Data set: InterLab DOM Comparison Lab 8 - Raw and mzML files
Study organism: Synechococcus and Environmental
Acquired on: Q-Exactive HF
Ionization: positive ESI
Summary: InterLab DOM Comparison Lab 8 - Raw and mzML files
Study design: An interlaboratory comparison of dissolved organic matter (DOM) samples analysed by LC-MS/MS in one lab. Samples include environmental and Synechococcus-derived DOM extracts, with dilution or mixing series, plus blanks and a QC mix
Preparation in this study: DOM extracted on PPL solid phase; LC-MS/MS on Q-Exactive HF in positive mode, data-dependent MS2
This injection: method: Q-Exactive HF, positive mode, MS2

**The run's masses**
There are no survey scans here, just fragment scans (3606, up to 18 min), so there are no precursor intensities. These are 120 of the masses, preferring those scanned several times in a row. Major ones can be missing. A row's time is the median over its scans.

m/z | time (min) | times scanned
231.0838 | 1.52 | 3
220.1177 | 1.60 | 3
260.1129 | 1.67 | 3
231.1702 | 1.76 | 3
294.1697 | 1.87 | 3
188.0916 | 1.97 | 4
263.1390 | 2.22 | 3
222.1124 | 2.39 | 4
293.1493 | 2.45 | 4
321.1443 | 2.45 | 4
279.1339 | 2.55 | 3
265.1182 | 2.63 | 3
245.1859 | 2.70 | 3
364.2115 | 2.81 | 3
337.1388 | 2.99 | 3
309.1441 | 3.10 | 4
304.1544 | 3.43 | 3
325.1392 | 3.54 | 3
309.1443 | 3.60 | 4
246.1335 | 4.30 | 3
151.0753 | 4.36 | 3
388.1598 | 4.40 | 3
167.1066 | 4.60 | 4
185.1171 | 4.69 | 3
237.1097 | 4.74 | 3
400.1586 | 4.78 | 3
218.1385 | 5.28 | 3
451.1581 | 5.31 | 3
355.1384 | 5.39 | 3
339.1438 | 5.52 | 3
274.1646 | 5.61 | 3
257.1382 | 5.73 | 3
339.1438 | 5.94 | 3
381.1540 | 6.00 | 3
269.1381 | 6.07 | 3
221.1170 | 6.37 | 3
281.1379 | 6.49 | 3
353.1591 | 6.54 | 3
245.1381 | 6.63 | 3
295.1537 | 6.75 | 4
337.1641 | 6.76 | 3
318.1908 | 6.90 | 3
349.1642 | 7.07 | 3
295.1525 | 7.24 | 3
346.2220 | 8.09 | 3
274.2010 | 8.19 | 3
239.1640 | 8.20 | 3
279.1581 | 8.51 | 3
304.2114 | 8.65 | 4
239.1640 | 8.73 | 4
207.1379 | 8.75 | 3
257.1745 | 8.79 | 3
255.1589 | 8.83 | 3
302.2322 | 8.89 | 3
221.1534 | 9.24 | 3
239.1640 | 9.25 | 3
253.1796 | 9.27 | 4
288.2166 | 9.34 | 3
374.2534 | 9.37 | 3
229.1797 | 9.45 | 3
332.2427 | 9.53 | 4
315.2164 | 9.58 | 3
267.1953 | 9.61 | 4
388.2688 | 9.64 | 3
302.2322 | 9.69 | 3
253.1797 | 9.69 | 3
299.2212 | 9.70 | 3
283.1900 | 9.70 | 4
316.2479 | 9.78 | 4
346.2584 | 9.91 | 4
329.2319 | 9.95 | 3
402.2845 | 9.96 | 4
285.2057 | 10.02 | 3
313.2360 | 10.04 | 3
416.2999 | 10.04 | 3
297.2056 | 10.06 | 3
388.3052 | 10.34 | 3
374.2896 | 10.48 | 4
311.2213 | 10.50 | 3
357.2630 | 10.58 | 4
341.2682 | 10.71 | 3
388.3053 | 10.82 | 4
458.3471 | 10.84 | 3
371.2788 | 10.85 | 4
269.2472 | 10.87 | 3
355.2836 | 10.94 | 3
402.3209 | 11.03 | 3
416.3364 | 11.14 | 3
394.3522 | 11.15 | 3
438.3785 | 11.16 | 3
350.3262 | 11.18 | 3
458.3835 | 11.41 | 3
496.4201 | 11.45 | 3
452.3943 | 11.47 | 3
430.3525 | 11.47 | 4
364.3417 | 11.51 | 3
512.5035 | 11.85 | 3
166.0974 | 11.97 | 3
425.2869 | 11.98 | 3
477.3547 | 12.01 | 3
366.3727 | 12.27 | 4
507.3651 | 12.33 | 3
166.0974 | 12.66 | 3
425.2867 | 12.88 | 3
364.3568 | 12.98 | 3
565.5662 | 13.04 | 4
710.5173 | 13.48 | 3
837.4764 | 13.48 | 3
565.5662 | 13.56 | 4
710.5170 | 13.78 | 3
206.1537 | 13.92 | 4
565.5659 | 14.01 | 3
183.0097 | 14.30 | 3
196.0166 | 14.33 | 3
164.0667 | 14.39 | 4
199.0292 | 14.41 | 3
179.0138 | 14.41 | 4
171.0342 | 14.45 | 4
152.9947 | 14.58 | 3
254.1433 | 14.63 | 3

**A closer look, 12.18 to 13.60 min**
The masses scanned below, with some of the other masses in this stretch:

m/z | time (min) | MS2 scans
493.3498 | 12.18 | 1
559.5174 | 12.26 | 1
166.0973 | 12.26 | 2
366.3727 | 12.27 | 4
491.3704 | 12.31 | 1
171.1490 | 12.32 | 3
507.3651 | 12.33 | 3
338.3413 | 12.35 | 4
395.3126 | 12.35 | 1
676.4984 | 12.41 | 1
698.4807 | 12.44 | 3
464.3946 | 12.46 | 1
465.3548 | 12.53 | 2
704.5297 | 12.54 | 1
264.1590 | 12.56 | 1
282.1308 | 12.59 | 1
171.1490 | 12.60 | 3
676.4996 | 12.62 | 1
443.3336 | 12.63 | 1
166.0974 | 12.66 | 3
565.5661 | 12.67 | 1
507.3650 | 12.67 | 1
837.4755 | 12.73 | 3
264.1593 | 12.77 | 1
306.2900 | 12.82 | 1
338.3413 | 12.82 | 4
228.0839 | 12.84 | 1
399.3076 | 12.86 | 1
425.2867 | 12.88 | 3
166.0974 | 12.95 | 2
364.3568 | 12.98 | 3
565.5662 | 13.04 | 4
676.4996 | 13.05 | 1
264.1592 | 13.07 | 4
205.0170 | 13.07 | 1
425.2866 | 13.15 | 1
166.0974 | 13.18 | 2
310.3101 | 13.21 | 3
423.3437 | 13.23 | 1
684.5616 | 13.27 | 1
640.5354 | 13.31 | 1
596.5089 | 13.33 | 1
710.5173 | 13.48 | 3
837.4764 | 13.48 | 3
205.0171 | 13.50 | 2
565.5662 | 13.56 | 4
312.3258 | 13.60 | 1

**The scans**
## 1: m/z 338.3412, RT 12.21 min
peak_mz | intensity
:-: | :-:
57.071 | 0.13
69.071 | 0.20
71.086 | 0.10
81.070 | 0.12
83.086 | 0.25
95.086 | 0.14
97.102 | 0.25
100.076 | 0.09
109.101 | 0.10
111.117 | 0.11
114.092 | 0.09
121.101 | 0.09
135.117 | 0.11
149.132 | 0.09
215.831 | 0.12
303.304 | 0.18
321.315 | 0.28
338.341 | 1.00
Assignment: Neutral losses: NH3 to 321.315, H2O + NH3 to 303.304. Ion formula C22H44NO+; adduct and structure open.

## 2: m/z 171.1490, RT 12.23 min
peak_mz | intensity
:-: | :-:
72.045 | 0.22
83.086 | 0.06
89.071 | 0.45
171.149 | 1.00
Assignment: C9H19N2O+; most likely C9H18N2O as [M+H]+. No structure assigned.
Candidates for C9H18N2O [M+H]+, with the chance of each: 3-Cyclohexyl-1,1-dimethylurea, CN(C)C(=O)NC1CCCCC1 28% | other 72%

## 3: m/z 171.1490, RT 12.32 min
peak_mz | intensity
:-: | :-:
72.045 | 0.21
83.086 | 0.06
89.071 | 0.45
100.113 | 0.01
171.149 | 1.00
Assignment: C9H19N2O+; most likely C9H18N2O as [M+H]+. No structure assigned.
Candidates for C9H18N2O [M+H]+, with the chance of each: 3-Cyclohexyl-1,1-dimethylurea, CN(C)C(=O)NC1CCCCC1 28% | other 72%

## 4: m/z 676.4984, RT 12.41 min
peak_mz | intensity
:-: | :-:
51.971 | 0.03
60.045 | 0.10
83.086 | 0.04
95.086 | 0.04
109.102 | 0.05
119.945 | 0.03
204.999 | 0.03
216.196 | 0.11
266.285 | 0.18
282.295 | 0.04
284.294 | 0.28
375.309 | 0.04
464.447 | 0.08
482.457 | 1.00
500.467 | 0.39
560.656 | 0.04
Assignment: C36H70NO10+; most likely C36H69NO10 as [M+H]+. No structure assigned.
Candidates for C36H69NO10 [M+H]+, with the chance of each: CCCCCCCCCCCCCCCC(O)C(COC1OC(C(=O)O)C(O)C(O)C1O)NC(=O)C(O)CCCCCCCCCC (in silico) 19% | other 81%

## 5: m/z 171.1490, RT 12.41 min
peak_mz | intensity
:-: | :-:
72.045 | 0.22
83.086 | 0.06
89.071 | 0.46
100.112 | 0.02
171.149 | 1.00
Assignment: C9H19N2O+; most likely C9H18N2O as [M+H]+. No structure assigned.
Candidates for C9H18N2O [M+H]+, with the chance of each: 3-Cyclohexyl-1,1-dimethylurea, CN(C)C(=O)NC1CCCCC1 28% | other 72%

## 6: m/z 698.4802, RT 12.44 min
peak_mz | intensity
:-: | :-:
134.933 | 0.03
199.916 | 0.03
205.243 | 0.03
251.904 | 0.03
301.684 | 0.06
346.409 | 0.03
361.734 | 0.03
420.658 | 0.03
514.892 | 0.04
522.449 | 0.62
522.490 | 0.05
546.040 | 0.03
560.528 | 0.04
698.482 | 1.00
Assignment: Neutral losses: C6H8O6 to 522.449. C36H69NNaO10+; most likely C36H69NO10 as [M+Na]+. No structure assigned. Another ion of the same compound would help confirm this.

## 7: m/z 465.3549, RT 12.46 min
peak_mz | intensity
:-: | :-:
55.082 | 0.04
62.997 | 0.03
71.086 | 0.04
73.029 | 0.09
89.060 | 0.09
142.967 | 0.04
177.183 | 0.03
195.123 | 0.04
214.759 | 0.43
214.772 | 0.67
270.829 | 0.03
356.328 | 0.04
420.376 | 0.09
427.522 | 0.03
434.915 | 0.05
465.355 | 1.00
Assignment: Fragments with one fitting formula: 89.060 C4H9O2+, 73.029 C3H5O2+, 71.086 C5H11+.

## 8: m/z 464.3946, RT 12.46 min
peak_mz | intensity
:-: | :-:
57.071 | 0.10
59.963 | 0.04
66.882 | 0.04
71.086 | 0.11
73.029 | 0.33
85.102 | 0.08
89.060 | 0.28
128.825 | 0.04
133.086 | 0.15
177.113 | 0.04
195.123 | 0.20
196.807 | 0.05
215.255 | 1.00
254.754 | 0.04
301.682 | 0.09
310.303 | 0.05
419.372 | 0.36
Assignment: Fragments with one fitting formula: 133.086 C6H13O3+, 89.060 C4H9O2+, 85.102 C6H13+. Possible markers: 133.086 (polyethylene glycol unit), 89.060 (polyethylene glycol unit).

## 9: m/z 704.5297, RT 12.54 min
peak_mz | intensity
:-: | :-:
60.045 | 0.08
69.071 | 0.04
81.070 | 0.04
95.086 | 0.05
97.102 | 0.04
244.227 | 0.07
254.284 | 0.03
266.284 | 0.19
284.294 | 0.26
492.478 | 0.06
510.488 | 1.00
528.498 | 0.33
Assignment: Neutral losses: C6H8O6 to 528.498. Tentatively Alpha-Galactouronosylceramide II, CCCCCCCCCCCCCCCC(O)C(COC1OC(C(=O)O)C(O)C(O)C1O)NC(=O)C(O)CCCCCCCCCCCC or a related isomer (C38H73NO10, [M+H]+).

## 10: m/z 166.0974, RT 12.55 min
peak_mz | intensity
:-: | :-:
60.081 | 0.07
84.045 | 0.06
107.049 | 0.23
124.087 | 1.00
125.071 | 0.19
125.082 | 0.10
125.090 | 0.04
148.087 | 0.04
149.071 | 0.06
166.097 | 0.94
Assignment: C8H12N3O+; most likely C8H11N3O as [M+H]+. No structure assigned.
Candidates for C8H11N3O [M+H]+, with the chance of each: N-(2,5-dimethylpyrimidin-4-yl)acetamide, CC(=O)Nc1nc(C)ncc1C (in silico) 9% | CC(=O)Nc1cnc(C)nc1C (in silico) 4% | CC(=O)Nc1nc(C)cnc1C (in silico) 4% | other 83%

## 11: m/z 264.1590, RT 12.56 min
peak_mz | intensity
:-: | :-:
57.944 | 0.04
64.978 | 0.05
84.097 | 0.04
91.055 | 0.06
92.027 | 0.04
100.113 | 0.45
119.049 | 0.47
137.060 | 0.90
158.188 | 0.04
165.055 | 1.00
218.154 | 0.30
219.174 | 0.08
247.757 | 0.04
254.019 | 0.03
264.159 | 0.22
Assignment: C15H22NO3+; most likely C15H21NO3 as [M+H]+. No structure assigned.
Candidates for C15H21NO3 [M+H]+, with the chance of each: 2-(cyclohexylamino)-2-(4-hydroxyphenyl)propanoic acid, CC(NC1CCCCC1)(C(=O)O)c1ccc(O)cc1 21% | other 79%

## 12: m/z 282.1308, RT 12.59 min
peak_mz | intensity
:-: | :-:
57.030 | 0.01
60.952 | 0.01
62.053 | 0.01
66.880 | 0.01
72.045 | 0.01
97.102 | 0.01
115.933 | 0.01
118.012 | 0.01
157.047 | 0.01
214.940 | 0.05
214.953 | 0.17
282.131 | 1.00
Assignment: Fragments with one fitting formula: 97.102 C7H13+, 72.045 C3H6NO+.

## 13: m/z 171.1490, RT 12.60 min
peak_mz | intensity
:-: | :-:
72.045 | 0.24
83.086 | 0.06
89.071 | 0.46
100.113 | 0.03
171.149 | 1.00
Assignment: C9H19N2O+; most likely C9H18N2O as [M+H]+. No structure assigned.
Candidates for C9H18N2O [M+H]+, with the chance of each: 3-Cyclohexyl-1,1-dimethylurea, CN(C)C(=O)NC1CCCCC1 28% | other 72%

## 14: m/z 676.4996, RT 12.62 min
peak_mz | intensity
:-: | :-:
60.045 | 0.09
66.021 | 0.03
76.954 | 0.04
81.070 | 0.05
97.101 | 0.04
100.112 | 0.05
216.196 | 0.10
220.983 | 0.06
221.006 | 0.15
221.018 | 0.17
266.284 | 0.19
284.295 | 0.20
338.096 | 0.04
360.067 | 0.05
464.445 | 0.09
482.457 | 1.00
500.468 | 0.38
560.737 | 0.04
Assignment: C36H70NO10+; most likely C36H69NO10 as [M+H]+. No structure assigned.
Candidates for C36H69NO10 [M+H]+, with the chance of each: CCCCCCCCCCCCCCCC(O)C(COC1OC(C(=O)O)C(O)C(O)C1O)NC(=O)C(O)CCCCCCCCCC (in silico) 19% | other 81%

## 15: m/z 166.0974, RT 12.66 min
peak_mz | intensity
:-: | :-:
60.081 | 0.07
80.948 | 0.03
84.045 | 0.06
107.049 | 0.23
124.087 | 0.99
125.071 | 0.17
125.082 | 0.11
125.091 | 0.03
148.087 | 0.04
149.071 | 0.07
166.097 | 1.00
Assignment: C8H12N3O+; most likely C8H11N3O as [M+H]+. No structure assigned.
Candidates for C8H11N3O [M+H]+, with the chance of each: N-(2,5-dimethylpyrimidin-4-yl)acetamide, CC(=O)Nc1nc(C)ncc1C (in silico) 9% | CC(=O)Nc1cnc(C)nc1C (in silico) 4% | CC(=O)Nc1nc(C)cnc1C (in silico) 4% | other 83%

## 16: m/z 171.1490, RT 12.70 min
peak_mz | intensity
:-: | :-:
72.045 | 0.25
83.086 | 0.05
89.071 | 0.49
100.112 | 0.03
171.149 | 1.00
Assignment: C9H19N2O+; most likely C9H18N2O as [M+H]+. No structure assigned.
Candidates for C9H18N2O [M+H]+, with the chance of each: 3-Cyclohexyl-1,1-dimethylurea, CN(C)C(=O)NC1CCCCC1 28% | other 72%

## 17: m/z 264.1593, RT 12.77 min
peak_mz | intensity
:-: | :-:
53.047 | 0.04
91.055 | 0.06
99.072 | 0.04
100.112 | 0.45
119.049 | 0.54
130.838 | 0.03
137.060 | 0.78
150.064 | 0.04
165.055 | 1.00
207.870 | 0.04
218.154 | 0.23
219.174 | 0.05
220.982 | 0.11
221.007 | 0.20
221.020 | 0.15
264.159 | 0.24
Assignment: C15H22NO3+; most likely C15H21NO3 as [M+H]+. No structure assigned. Class: Carboxylic acids and derivatives.
Candidates for C15H21NO3 [M+H]+, with the chance of each: 2-(cyclohexylamino)-2-(4-hydroxyphenyl)propanoic acid, CC(NC1CCCCC1)(C(=O)O)c1ccc(O)cc1 21% | other 79%

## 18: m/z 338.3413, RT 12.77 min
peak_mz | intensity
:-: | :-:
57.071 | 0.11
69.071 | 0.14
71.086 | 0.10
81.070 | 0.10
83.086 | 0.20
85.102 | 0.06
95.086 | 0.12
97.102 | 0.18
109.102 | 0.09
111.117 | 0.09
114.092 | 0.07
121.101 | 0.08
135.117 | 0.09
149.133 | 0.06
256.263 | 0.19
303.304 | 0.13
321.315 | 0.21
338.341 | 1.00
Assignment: Lipid FA 22:1 amide (C22H43NO, [M+H]+); chains and positions are not fixed.

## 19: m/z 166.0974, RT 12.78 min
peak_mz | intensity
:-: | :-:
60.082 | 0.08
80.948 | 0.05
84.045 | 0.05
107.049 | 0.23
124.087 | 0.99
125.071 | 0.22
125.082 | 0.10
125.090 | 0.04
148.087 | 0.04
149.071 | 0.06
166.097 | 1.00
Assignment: C8H12N3O+; most likely C8H11N3O as [M+H]+. No structure assigned.
Candidates for C8H11N3O [M+H]+, with the chance of each: N-(2,5-dimethylpyrimidin-4-yl)acetamide, CC(=O)Nc1nc(C)ncc1C (in silico) 9% | CC(=O)Nc1cnc(C)nc1C (in silico) 4% | CC(=O)Nc1nc(C)cnc1C (in silico) 4% | other 83%

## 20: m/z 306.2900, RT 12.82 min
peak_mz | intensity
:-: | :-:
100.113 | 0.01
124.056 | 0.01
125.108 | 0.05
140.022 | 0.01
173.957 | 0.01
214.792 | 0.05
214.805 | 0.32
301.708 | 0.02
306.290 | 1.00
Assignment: Tentative composition C19H36N3+.

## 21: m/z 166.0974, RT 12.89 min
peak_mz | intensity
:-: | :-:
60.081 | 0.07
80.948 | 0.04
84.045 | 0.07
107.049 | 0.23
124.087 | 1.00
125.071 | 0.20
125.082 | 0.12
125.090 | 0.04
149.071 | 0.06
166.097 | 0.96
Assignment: C8H12N3O+; most likely C8H11N3O as [M+H]+. No structure assigned.
Candidates for C8H11N3O [M+H]+, with the chance of each: N-(2,5-dimethylpyrimidin-4-yl)acetamide, CC(=O)Nc1nc(C)ncc1C (in silico) 9% | CC(=O)Nc1cnc(C)nc1C (in silico) 4% | CC(=O)Nc1nc(C)cnc1C (in silico) 4% | other 83%

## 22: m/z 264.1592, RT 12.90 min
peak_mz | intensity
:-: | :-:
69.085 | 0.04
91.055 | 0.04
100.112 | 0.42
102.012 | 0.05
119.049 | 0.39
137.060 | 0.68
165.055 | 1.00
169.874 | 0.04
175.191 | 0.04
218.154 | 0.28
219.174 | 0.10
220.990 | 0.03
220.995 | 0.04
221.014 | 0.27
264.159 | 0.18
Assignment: C15H22NO3+; most likely C15H21NO3 as [M+H]+. No structure assigned. Class: Carboxylic acids and derivatives.
Candidates for C15H21NO3 [M+H]+, with the chance of each: 2-(cyclohexylamino)-2-(4-hydroxyphenyl)propanoic acid, CC(NC1CCCCC1)(C(=O)O)c1ccc(O)cc1 21% | other 79%

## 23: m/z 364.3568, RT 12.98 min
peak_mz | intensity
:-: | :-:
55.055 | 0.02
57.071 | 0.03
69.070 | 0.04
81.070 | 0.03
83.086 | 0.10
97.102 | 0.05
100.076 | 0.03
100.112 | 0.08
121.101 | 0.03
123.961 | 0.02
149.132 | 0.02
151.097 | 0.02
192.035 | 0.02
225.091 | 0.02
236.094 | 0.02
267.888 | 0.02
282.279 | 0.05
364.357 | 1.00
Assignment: Ion formula C24H46NO+; adduct and structure open.

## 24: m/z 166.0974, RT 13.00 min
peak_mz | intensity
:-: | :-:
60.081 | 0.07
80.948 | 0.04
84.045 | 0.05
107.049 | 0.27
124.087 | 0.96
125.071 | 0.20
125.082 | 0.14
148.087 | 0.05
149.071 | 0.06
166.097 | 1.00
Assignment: C8H12N3O+; most likely C8H11N3O as [M+H]+. No structure assigned.
Candidates for C8H11N3O [M+H]+, with the chance of each: N-(2,5-dimethylpyrimidin-4-yl)acetamide, CC(=O)Nc1nc(C)ncc1C (in silico) 9% | CC(=O)Nc1cnc(C)nc1C (in silico) 4% | CC(=O)Nc1nc(C)cnc1C (in silico) 4% | other 83%

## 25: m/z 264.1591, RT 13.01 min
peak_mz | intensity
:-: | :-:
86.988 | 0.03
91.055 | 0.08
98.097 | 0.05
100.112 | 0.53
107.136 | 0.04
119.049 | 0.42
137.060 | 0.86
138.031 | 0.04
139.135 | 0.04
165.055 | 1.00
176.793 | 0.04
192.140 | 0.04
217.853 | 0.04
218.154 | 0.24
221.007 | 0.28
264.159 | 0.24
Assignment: C15H22NO3+; most likely C15H21NO3 as [M+H]+. No structure assigned.
Candidates for C15H21NO3 [M+H]+, with the chance of each: 2-(cyclohexylamino)-2-(4-hydroxyphenyl)propanoic acid, CC(NC1CCCCC1)(C(=O)O)c1ccc(O)cc1 21% | other 79%

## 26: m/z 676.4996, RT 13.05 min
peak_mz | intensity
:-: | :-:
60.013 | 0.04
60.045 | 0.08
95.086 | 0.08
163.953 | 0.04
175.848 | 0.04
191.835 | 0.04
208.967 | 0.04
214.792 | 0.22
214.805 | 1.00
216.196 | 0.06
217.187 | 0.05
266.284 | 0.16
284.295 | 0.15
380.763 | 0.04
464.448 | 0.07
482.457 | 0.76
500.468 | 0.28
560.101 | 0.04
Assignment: Neutral losses: C6H8O6 to 500.468. Fragments with one fitting formula: 95.086 C7H11+.

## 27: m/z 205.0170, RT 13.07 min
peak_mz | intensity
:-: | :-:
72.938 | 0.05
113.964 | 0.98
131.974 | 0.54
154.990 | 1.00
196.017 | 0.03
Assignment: Probably not a sample metabolite as such: iron adduct ion, FeC7H9N4+.

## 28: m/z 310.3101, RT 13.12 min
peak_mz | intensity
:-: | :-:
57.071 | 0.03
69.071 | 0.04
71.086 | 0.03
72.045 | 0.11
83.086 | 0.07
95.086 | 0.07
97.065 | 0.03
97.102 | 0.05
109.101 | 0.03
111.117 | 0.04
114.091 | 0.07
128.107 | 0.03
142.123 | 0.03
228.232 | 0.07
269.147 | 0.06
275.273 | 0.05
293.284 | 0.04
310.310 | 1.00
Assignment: Ion formula C20H40NO+; adduct and structure open. May be an in-source fragment.

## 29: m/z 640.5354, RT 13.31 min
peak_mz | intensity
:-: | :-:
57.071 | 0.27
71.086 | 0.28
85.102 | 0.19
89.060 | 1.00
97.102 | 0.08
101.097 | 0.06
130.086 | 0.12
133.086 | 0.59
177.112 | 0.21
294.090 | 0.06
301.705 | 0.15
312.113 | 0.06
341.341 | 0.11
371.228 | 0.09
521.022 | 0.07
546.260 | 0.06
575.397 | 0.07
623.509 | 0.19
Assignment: C34H74NO9+; most likely C34H70O9 as [M+NH4]+. No structure assigned. Class: Organooxygen compounds.

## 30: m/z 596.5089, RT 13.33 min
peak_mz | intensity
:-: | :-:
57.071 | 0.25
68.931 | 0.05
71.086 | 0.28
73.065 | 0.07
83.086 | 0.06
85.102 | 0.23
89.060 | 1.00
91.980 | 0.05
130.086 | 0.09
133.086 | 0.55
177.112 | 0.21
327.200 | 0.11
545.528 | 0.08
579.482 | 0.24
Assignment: C32H70NO8+; most likely C32H66O8 as [M+NH4]+. No structure assigned.
Candidates for C32H66O8 [M+NH4]+, with the chance of each: CCCCCCCCCCCCCCCCCCOCCOCCOCCOCCOCCOCCOCCO 51% | other 49%

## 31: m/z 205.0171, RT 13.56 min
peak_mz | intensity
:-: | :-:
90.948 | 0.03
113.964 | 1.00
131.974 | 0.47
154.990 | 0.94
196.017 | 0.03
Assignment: Probably not a sample metabolite as such: iron adduct ion, FeC7H9N4+.

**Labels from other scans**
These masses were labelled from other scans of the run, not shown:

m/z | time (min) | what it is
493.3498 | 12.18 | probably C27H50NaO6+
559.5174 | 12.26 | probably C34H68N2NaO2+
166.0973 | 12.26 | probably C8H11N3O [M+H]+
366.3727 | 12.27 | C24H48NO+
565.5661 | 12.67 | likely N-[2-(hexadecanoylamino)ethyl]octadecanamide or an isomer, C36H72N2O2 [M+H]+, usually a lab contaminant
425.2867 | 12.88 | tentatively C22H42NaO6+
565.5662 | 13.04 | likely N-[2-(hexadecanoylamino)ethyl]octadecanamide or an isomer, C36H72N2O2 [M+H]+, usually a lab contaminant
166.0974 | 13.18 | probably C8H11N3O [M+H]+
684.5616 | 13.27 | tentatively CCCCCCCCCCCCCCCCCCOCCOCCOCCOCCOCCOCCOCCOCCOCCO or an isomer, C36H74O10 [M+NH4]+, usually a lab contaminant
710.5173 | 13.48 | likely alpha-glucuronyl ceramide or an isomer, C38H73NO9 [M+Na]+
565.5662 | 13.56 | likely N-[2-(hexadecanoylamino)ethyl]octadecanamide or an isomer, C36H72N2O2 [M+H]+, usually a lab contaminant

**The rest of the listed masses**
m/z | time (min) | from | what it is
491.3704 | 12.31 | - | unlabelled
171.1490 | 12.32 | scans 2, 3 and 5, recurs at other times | probably C9H18N2O [M+H]+ (perhaps background, or a peak's tail)
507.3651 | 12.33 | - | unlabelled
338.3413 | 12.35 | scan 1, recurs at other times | C22H44NO+ (perhaps background, or a peak's tail)
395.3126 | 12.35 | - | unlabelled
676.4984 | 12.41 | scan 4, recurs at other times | probably C36H69NO10 [M+H]+ (perhaps background, or a peak's tail)
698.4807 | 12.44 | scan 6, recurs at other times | probably C36H69NO10 [M+Na]+ (perhaps background, or a peak's tail)
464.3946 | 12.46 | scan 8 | unlabelled
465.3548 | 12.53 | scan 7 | unlabelled
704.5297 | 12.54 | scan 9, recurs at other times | tentatively Alpha-Galactouronosylceramide II or an isomer, C38H73NO10 [M+H]+ (perhaps background, or a peak's tail)
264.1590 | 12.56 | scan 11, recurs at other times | probably C15H21NO3 [M+H]+ (perhaps background, or a peak's tail)
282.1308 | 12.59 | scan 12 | unlabelled
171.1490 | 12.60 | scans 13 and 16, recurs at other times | probably C9H18N2O [M+H]+ (perhaps background, or a peak's tail)
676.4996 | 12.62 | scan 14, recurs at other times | probably C36H69NO10 [M+H]+ (perhaps background, or a peak's tail)
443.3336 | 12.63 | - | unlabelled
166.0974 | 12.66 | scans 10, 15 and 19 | probably C8H11N3O [M+H]+
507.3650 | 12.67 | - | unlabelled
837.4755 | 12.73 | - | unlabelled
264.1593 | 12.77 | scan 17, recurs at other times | probably C15H21NO3 [M+H]+ (perhaps background, or a peak's tail)
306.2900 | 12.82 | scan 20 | tentatively C19H36N3+
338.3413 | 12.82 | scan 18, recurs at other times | FA 22:1 amide, C22H43NO [M+H]+, usually a lab contaminant (perhaps background, or a peak's tail)
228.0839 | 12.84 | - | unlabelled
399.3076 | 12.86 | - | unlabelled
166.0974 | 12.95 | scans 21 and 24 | probably C8H11N3O [M+H]+
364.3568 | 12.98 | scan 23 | C24H46NO+
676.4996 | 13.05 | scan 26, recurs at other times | unlabelled (perhaps background, or a peak's tail)
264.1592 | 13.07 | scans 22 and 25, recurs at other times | probably C15H21NO3 [M+H]+ (perhaps background, or a peak's tail)
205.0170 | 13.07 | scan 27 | probably an iron adduct ion
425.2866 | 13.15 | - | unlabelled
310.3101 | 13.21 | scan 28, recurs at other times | C20H40NO+ (perhaps background, or a peak's tail)
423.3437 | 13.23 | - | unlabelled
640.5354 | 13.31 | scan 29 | probably C34H70O9 [M+NH4]+
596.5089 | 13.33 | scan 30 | probably C32H66O8 [M+NH4]+
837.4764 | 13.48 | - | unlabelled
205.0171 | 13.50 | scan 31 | probably an iron adduct ion
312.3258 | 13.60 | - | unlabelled